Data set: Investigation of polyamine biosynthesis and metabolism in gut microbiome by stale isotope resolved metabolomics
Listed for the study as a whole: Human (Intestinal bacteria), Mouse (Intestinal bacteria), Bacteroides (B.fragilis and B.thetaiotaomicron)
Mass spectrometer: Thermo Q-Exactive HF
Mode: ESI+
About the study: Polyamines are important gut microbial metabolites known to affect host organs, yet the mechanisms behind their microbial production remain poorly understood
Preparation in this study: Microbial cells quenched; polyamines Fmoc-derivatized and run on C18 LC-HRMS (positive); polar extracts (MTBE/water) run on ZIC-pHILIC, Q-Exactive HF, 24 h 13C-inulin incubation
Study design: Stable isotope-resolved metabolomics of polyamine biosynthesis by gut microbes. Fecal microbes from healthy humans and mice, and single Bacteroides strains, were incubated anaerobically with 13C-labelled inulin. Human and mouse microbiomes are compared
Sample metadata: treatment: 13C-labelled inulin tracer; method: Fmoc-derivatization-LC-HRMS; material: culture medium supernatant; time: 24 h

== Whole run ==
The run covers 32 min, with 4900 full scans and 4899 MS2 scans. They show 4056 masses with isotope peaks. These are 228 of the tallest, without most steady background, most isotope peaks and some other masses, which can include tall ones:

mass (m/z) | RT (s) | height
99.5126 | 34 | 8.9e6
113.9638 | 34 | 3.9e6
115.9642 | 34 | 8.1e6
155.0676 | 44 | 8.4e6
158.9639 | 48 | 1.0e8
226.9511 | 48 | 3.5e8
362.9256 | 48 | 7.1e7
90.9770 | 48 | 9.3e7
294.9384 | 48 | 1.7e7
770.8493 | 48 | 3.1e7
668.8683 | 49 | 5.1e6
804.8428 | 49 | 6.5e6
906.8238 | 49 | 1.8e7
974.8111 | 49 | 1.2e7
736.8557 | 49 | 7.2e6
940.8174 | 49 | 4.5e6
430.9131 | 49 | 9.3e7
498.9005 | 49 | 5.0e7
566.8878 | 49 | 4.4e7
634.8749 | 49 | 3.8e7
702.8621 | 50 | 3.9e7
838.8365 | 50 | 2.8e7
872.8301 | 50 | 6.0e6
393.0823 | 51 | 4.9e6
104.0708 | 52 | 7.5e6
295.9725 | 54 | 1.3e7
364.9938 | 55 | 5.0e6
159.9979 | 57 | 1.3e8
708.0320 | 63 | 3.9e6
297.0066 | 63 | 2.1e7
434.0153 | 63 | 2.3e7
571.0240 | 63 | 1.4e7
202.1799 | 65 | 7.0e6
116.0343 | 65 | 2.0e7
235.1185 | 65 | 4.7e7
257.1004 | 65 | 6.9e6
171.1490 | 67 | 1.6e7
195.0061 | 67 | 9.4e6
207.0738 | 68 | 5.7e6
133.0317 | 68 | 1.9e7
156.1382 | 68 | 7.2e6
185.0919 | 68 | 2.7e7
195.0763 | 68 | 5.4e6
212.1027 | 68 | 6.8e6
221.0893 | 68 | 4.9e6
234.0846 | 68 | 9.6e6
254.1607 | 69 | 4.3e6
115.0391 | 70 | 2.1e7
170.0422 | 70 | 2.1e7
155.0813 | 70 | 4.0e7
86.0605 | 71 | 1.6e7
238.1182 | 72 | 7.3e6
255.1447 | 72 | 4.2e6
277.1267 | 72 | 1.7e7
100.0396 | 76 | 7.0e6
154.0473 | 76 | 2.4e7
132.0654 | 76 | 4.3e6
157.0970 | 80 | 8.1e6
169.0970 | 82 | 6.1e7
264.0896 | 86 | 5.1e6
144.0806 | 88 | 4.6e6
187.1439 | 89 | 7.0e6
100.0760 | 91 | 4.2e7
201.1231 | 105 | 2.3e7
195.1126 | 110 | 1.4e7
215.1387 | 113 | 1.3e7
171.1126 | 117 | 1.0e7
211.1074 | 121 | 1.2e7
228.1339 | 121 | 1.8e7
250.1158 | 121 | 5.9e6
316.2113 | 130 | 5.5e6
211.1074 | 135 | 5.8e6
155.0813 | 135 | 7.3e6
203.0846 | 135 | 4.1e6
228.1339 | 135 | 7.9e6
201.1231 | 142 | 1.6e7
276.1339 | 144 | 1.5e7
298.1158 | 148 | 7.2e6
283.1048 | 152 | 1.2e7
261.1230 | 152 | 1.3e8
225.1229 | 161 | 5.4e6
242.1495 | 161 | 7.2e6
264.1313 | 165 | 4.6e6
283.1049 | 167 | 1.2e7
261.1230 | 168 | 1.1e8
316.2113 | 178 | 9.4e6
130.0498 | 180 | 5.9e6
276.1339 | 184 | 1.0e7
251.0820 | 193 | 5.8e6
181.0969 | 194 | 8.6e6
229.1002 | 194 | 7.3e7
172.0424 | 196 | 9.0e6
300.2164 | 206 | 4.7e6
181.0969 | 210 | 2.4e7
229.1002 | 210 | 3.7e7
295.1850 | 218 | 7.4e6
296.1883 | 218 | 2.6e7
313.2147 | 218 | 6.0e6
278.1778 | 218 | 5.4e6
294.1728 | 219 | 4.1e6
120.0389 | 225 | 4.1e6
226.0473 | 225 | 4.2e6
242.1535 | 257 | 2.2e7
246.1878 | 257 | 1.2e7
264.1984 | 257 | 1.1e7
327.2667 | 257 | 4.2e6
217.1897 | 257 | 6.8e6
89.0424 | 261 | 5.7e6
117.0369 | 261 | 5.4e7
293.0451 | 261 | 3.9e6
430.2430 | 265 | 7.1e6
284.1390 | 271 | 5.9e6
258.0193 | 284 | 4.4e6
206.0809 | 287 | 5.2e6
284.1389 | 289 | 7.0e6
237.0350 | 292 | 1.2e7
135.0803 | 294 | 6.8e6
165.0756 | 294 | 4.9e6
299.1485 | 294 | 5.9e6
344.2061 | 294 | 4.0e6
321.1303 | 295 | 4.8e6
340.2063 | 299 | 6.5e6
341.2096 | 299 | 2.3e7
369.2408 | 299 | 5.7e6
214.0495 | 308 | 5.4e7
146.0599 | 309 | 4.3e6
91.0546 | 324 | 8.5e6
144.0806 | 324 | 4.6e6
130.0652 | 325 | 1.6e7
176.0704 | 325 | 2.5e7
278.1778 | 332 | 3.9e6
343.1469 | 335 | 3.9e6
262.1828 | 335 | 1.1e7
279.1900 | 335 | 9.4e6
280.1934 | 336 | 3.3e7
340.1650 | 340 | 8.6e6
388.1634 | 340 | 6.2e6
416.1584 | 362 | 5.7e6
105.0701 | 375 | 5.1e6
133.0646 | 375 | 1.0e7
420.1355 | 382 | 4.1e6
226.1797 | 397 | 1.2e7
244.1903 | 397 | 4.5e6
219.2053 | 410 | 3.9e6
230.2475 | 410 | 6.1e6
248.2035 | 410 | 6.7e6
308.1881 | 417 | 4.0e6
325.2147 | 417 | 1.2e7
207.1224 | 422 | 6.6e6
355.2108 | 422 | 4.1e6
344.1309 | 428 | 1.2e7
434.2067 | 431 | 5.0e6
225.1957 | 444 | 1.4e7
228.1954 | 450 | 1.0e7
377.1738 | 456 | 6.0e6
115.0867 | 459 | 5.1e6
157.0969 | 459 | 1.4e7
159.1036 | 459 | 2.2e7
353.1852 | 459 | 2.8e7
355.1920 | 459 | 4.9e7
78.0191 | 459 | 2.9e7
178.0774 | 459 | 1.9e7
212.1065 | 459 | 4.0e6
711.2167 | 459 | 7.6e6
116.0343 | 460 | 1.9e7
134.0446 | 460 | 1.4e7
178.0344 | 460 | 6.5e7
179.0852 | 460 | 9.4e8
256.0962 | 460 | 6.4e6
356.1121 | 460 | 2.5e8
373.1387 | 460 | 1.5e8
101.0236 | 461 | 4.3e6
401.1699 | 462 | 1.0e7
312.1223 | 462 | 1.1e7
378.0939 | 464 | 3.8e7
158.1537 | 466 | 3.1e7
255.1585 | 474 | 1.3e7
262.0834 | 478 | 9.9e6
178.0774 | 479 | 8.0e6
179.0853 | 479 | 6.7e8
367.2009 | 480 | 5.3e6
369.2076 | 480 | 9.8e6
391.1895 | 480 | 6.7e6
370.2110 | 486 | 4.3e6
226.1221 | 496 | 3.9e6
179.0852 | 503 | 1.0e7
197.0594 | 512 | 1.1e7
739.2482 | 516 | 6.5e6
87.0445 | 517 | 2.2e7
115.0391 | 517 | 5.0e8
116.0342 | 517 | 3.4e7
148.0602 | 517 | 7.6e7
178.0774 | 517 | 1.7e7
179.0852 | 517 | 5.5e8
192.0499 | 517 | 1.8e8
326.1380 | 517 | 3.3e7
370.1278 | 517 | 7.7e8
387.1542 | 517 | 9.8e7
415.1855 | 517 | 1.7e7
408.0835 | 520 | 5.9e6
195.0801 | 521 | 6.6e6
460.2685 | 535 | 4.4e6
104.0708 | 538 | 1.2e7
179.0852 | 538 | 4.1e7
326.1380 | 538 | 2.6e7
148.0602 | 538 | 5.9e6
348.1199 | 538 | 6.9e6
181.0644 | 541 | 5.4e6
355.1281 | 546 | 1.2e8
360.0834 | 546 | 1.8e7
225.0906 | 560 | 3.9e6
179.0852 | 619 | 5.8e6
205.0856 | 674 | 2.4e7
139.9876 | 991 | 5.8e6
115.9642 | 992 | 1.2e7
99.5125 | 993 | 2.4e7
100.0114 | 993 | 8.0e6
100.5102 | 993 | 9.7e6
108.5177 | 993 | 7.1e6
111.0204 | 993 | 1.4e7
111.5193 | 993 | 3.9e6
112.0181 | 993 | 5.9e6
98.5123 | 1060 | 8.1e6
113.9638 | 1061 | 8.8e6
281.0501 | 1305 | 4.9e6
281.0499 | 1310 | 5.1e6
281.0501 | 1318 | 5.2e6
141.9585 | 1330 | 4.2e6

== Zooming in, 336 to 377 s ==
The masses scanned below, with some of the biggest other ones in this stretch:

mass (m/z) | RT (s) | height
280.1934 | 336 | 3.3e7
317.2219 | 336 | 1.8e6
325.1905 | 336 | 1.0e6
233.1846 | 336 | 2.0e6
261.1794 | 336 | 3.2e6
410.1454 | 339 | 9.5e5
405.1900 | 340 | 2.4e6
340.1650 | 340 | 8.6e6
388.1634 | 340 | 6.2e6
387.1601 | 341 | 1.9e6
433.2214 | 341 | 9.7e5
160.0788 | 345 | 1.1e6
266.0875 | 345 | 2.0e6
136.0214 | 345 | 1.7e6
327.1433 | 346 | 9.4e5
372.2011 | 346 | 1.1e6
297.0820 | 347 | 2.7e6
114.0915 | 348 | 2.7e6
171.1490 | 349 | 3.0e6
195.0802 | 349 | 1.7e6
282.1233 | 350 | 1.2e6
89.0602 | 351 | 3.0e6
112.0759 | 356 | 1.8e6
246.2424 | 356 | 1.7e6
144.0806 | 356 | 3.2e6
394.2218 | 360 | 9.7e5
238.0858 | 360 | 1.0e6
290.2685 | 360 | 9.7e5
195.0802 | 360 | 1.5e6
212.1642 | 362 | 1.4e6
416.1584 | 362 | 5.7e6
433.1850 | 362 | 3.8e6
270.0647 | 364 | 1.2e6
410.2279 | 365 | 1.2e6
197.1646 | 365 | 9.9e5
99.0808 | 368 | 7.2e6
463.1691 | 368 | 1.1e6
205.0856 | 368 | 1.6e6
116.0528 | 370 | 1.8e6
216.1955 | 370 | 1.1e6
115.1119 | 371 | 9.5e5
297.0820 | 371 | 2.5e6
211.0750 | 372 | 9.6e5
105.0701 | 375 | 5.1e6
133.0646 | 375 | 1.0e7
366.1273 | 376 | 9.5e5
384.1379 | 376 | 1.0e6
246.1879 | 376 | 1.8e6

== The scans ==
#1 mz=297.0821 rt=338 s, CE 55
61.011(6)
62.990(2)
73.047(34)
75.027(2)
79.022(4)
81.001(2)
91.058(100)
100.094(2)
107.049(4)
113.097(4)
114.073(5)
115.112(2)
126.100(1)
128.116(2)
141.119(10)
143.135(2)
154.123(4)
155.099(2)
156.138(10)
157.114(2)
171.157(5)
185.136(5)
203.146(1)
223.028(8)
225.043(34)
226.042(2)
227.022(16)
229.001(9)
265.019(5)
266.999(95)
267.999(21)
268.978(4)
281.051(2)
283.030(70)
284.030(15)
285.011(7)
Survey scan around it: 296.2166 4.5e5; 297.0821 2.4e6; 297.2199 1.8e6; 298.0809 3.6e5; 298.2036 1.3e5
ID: Likely siloxane background ion.

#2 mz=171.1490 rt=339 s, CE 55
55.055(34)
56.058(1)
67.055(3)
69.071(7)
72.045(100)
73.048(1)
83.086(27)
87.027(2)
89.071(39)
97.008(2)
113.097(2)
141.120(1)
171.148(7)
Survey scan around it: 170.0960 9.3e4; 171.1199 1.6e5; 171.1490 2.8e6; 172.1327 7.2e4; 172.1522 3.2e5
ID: C9H19N2O+; most likely C9H18N2O as [M+H]+. No structure assigned.
Peak formulas, by exact mass:
- 171.148 precursor
- 89.071 C3H9N2O+
- 83.086 C6H11+
- 72.045 C3H6NO+
- 69.071 C5H9+
- 55.055 C4H7+
Ranked candidates for C9H18N2O [M+H]+:
- 3-Cyclohexyl-1,1-dimethylurea, CN(C)C(=O)NC1CCCCC1, p=0.27
- not listed, p=0.73

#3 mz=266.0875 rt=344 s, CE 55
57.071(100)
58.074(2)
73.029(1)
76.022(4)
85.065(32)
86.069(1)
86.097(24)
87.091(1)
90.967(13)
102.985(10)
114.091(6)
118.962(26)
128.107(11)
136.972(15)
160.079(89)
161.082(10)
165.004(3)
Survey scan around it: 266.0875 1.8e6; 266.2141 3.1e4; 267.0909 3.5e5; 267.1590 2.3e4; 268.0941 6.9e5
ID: No confident formula. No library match.

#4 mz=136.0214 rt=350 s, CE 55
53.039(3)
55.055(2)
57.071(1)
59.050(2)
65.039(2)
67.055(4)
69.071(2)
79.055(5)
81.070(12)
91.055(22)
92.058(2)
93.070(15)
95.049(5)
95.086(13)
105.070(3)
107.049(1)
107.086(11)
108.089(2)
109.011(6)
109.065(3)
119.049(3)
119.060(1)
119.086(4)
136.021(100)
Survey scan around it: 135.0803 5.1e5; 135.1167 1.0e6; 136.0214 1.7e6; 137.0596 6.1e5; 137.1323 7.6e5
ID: Tentative composition C7H6NS+.

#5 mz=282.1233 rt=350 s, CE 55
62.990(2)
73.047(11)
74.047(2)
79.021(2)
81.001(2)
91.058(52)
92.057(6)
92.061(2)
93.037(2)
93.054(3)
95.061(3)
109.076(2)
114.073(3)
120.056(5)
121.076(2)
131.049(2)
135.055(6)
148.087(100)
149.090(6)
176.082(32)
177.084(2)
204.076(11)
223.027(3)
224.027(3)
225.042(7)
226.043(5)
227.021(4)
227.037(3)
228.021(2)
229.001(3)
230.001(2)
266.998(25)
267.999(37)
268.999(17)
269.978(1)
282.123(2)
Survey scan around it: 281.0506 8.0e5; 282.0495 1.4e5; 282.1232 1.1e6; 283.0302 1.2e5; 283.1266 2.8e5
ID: Tentative composition C16H16N3O2+. Some main peaks are unassigned, so the spectrum may be mixed.

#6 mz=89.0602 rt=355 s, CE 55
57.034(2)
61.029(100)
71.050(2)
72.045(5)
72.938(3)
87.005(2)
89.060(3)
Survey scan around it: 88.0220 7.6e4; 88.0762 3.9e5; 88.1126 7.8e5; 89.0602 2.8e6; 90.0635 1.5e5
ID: C4H9O2+; most likely C4H8O2 as [M+H]+. No structure assigned.
Peak formulas, by exact mass:
- 89.060 precursor
- 61.029 C2H5O2+
Ranked candidates for C4H8O2 [M+H]+:
- Ethyl acetate, CCOC(C)=O, p=0.41
- 2-methoxy-3-methyloxirane, COC1OC1C, p=0.05
- 2-methyloxetan-2-ol, CC1(O)CCO1, p=0.04
- not listed, p=0.50

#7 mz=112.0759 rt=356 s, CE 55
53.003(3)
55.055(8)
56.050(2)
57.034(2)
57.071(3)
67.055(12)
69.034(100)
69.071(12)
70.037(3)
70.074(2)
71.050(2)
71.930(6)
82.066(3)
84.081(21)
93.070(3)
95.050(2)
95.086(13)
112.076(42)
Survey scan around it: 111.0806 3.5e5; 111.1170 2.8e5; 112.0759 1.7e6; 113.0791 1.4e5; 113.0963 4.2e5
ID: Ion formula C6H10NO+; adduct and structure open. Likely class: Pyrrolidines.
Peak formulas, by exact mass:
- 112.076 precursor
- 84.081 C5H10N+
- 69.071 C5H9+
- 69.034 C4H5O+
- 67.055 C5H7+
- 55.055 C4H7+

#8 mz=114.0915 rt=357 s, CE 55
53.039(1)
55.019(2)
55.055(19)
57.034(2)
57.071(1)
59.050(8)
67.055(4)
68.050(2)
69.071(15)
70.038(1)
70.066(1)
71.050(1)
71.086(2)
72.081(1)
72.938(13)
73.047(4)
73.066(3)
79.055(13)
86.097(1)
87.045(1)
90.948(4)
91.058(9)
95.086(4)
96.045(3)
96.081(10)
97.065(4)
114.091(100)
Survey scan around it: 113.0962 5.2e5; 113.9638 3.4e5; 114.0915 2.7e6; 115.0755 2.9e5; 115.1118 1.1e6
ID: C6H12NO+; most likely C6H11NO as [M+H]+. No structure assigned.
Peak formulas, by exact mass:
- 114.091 precursor
- 97.065 C6H9O+
- 96.081 C6H10N+
- 86.097 C5H12N+
- 79.055 C6H7+
- 73.066 C4H9O+
- 72.081 C4H10N+
- 71.086 C5H11+
- 71.050 C4H7O+
- 69.071 C5H9+
- 68.050 C4H6N+
- 67.055 C5H7+
- 59.050 C3H7O+
- 57.071 C4H9+
- 57.034 C3H5O+
- 55.055 C4H7+
- 55.019 C3H3O+
Ranked candidates for C6H11NO [M+H]+:
- Caprolactam, OC1=NCCCCC1, p=0.42
- not listed, p=0.58

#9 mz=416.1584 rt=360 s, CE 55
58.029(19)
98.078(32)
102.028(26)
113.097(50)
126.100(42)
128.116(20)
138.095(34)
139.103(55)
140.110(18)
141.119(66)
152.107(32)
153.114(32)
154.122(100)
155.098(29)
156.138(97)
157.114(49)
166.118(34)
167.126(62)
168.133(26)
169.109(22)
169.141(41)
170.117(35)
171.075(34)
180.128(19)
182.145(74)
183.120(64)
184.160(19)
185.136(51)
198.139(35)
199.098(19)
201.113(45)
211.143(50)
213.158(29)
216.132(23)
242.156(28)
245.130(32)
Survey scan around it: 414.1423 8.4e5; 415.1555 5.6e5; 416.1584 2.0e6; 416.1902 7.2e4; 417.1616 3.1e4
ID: Low-mass fragments fit 152.107 C9H14NO+, 58.029 C2H4NO+. No confident formula. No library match.

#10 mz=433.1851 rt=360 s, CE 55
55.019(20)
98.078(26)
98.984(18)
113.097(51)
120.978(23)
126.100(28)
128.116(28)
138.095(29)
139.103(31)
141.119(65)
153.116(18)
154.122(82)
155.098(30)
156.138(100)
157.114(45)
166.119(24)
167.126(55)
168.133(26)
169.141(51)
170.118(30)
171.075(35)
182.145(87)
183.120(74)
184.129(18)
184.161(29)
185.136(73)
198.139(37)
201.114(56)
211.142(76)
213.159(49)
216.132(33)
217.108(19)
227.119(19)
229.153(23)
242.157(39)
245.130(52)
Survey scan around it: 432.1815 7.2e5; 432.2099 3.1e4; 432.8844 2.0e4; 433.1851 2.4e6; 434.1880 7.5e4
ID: Low-mass fragments fit 170.118 C9H16NO2+. No confident formula. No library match.

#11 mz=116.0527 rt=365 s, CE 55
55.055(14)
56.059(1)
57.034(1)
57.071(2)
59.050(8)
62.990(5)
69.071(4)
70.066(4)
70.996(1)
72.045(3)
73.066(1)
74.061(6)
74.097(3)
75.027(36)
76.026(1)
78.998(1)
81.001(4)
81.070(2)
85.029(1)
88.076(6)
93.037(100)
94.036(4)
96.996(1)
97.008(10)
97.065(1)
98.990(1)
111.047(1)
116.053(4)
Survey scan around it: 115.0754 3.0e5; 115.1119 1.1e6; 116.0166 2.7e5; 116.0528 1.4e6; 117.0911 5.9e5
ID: Tentative composition C5H10NS+. Some main peaks are unassigned, so the spectrum may be mixed.

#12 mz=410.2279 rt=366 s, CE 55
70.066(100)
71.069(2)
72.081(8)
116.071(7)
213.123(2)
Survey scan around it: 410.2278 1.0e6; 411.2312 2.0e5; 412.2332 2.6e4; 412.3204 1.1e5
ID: Tentatively CC(C)(C)OC(=O)N1CCCC1C(=O)N1CCCC1C(=O)N1CCCC1C(=O)O or a related isomer (C20H31N3O6, [M+H]+).
Peak formulas, by exact mass:
- 116.071 C5H10NO2+
- 72.081 C4H10N+
- 70.066 C4H8N+

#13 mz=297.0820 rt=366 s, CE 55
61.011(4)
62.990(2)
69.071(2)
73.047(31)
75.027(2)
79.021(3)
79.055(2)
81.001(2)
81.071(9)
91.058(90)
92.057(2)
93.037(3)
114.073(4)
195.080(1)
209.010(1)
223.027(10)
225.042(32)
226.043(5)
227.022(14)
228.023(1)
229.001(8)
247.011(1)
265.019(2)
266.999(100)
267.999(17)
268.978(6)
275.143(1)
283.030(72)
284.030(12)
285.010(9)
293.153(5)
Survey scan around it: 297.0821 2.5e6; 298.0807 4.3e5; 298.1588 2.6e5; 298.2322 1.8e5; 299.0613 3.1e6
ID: Likely siloxane background ion.

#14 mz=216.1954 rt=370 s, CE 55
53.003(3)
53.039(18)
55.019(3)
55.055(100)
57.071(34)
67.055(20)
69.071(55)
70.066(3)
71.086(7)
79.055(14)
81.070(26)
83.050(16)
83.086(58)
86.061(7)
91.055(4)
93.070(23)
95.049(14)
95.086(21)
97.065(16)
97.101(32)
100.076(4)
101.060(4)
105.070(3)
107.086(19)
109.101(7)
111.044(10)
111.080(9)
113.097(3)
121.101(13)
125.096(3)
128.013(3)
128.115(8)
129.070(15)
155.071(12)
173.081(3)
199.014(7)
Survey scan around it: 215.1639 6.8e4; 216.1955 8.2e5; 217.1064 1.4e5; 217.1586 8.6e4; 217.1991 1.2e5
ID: Ion formula C12H26NO2+; adduct and structure open.
Peak formulas, by exact mass:
- 121.101 C9H13+
- 111.080 C7H11O+
- 109.101 C8H13+
- 107.086 C8H11+
- 100.076 C5H10NO+
- 97.101 C7H13+
- 97.065 C6H9O+
- 95.086 C7H11+
- 95.049 C6H7O+
- 93.070 C7H9+
- 86.061 C4H8NO+
- 83.086 C6H11+
- 83.050 C5H7O+
- 81.070 C6H9+
- 79.055 C6H7+
- 71.086 C5H11+
- 69.071 C5H9+
- 67.055 C5H7+
- 57.071 C4H9+
- 55.055 C4H7+
- 53.039 C4H5+

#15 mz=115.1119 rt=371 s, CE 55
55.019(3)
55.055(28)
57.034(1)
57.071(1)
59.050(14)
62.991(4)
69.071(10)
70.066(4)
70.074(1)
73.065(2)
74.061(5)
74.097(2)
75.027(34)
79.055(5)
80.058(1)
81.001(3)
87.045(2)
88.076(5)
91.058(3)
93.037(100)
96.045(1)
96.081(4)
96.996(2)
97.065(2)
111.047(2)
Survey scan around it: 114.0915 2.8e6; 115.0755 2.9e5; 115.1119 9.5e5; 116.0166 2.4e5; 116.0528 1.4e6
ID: C7H15O+; most likely C7H14O as [M+H]+. No structure assigned. Some main peaks are unassigned, so the spectrum may be mixed.

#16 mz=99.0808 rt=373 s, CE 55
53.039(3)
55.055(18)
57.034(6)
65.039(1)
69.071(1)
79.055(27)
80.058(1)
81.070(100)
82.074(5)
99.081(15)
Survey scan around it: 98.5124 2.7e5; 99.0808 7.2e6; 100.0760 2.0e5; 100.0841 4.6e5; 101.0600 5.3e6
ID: C6H11O+; most likely C6H10O as [M+H]+. No structure assigned.
Peak formulas, by exact mass:
- 99.081 precursor
- 81.070 C6H9+
- 57.034 C3H5O+
- 55.055 C4H7+
Ranked candidates for C6H10O [M+H]+:
- Cyclohexanone, O=C1CCCCC1, p=0.25
- 3-methylcyclopentanone, CC1CCC(=O)C1, p=0.08
- 4-hexen-3-one, CC=CC(=O)CC, p=0.07
- not listed, p=0.60

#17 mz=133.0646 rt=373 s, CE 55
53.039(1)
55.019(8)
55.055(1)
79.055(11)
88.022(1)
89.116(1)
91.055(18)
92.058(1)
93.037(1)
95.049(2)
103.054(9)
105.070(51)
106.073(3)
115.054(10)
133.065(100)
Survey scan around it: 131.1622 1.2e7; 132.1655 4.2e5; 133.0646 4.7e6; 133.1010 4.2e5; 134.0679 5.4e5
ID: C9H9O+; most likely C9H8O as [M+H]+. No structure assigned.
Peak formulas, by exact mass:
- 133.065 precursor
- 115.054 C9H7+
- 105.070 C8H9+
- 103.054 C8H7+
- 91.055 C7H7+
- 79.055 C6H7+
- 55.019 C3H3O+
Ranked candidates for C9H8O [M+H]+:
- 6-methyl-1-benzofuran, Cc1ccc2ccoc2c1, p=0.04
- 4-Methylbenzofuran, Cc1cccc2occc12, p=0.03
- 5-methyl-1-benzofuran, Cc1ccc2occc2c1, p=0.03
- not listed, p=0.90

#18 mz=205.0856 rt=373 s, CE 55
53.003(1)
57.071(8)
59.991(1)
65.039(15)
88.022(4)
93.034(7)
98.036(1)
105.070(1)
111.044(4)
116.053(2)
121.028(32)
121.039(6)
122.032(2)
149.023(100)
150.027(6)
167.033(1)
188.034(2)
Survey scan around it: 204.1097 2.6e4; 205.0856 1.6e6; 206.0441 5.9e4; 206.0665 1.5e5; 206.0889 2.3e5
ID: [M+H-H2O]+ of C12H14O4; probably Monobutyl phthalate, CCCCOC(=O)c1ccccc1C(=O)O or a near isomer.
Peak formulas, by exact mass:
- 149.023 C8H5O3+
- 121.028 C7H5O2+
- 111.044 C6H7O2+
- 93.034 C6H5O+
- 65.039 C5H5+
- 57.071 C4H9+
Ranked candidates for C12H14O4 [M+H-H2O]+:
- Monobutyl phthalate, CCCCOC(=O)c1ccccc1C(=O)O, p=0.35
- not listed, p=0.65

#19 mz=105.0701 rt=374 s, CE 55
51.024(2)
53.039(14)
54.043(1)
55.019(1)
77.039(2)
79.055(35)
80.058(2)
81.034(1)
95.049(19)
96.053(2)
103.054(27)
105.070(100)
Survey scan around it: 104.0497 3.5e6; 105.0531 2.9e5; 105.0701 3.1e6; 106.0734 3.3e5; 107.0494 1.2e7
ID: Appears at about the same time as scan 17, whose fragments include this mass, so it may be a piece broken off in the ion source. Without that clue: Ion formula C8H9+; adduct and structure open.
Peak formulas, by exact mass:
- 105.070 precursor
- 79.055 C6H7+
- 77.039 C6H5+
- 53.039 C4H5+
- 51.024 C4H3+

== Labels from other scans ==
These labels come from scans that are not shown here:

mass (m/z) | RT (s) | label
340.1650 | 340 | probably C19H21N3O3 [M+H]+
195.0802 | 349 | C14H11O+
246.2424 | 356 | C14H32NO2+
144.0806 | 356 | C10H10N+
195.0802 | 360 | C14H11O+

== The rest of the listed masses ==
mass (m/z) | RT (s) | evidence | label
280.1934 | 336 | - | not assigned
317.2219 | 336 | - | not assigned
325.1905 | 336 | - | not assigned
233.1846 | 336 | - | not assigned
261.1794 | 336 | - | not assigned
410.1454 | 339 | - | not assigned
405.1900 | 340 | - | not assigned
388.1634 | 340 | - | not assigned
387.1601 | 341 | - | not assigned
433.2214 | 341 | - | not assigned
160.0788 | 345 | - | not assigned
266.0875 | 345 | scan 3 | not assigned
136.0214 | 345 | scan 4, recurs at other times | tentatively C7H6NS+ (perhaps background, or a peak's tail)
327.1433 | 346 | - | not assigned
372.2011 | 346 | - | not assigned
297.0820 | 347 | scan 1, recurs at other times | probably a siloxane background ion (perhaps background, or a peak's tail)
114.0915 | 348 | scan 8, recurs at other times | probably C6H11NO [M+H]+ (perhaps background, or a peak's tail)
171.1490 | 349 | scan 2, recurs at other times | probably C9H18N2O [M+H]+ (perhaps background, or a peak's tail)
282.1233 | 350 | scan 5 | tentatively C16H16N3O2+ (the spectrum may be mixed)
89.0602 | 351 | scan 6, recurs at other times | probably C4H8O2 [M+H]+ (perhaps background, or a peak's tail)
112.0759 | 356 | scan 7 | C6H10NO+
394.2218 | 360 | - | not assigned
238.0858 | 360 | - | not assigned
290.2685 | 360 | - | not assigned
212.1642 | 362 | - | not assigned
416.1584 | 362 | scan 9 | not assigned
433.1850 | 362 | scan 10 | not assigned
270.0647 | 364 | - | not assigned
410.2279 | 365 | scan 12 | tentatively CC(C)(C)OC(=O)N1CCCC1C(=O)N1CCCC1C(=O)N1CCCC1C(=O)O or an isomer, C20H31N3O6 [M+H]+
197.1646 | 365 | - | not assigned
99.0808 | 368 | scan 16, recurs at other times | probably C6H10O [M+H]+ (perhaps background, or a peak's tail)
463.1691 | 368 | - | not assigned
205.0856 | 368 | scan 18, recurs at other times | likely Monobutyl phthalate or an isomer, C12H14O4 [M+H-H2O]+, usually a lab contaminant (perhaps background, or a peak's tail)
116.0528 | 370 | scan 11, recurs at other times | tentatively C5H10NS+ (the spectrum may be mixed) (perhaps background, or a peak's tail)
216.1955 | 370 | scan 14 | C12H26NO2+
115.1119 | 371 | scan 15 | probably C7H14O [M+H]+ (the spectrum may be mixed)
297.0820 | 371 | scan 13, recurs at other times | probably a siloxane background ion (perhaps background, or a peak's tail)
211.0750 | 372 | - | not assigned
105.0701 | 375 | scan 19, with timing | C8H9+, probably an in-source fragment of the molecule that gives 133.0646 (C9H8O)
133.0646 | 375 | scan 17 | probably C9H8O [M+H]+
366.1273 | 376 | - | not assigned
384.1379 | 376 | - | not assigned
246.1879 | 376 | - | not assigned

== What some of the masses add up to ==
- At 375 s, 2 masses probably come from one molecule, C9H8O: 133.0646 [M+H]+ and 105.0701 fragment.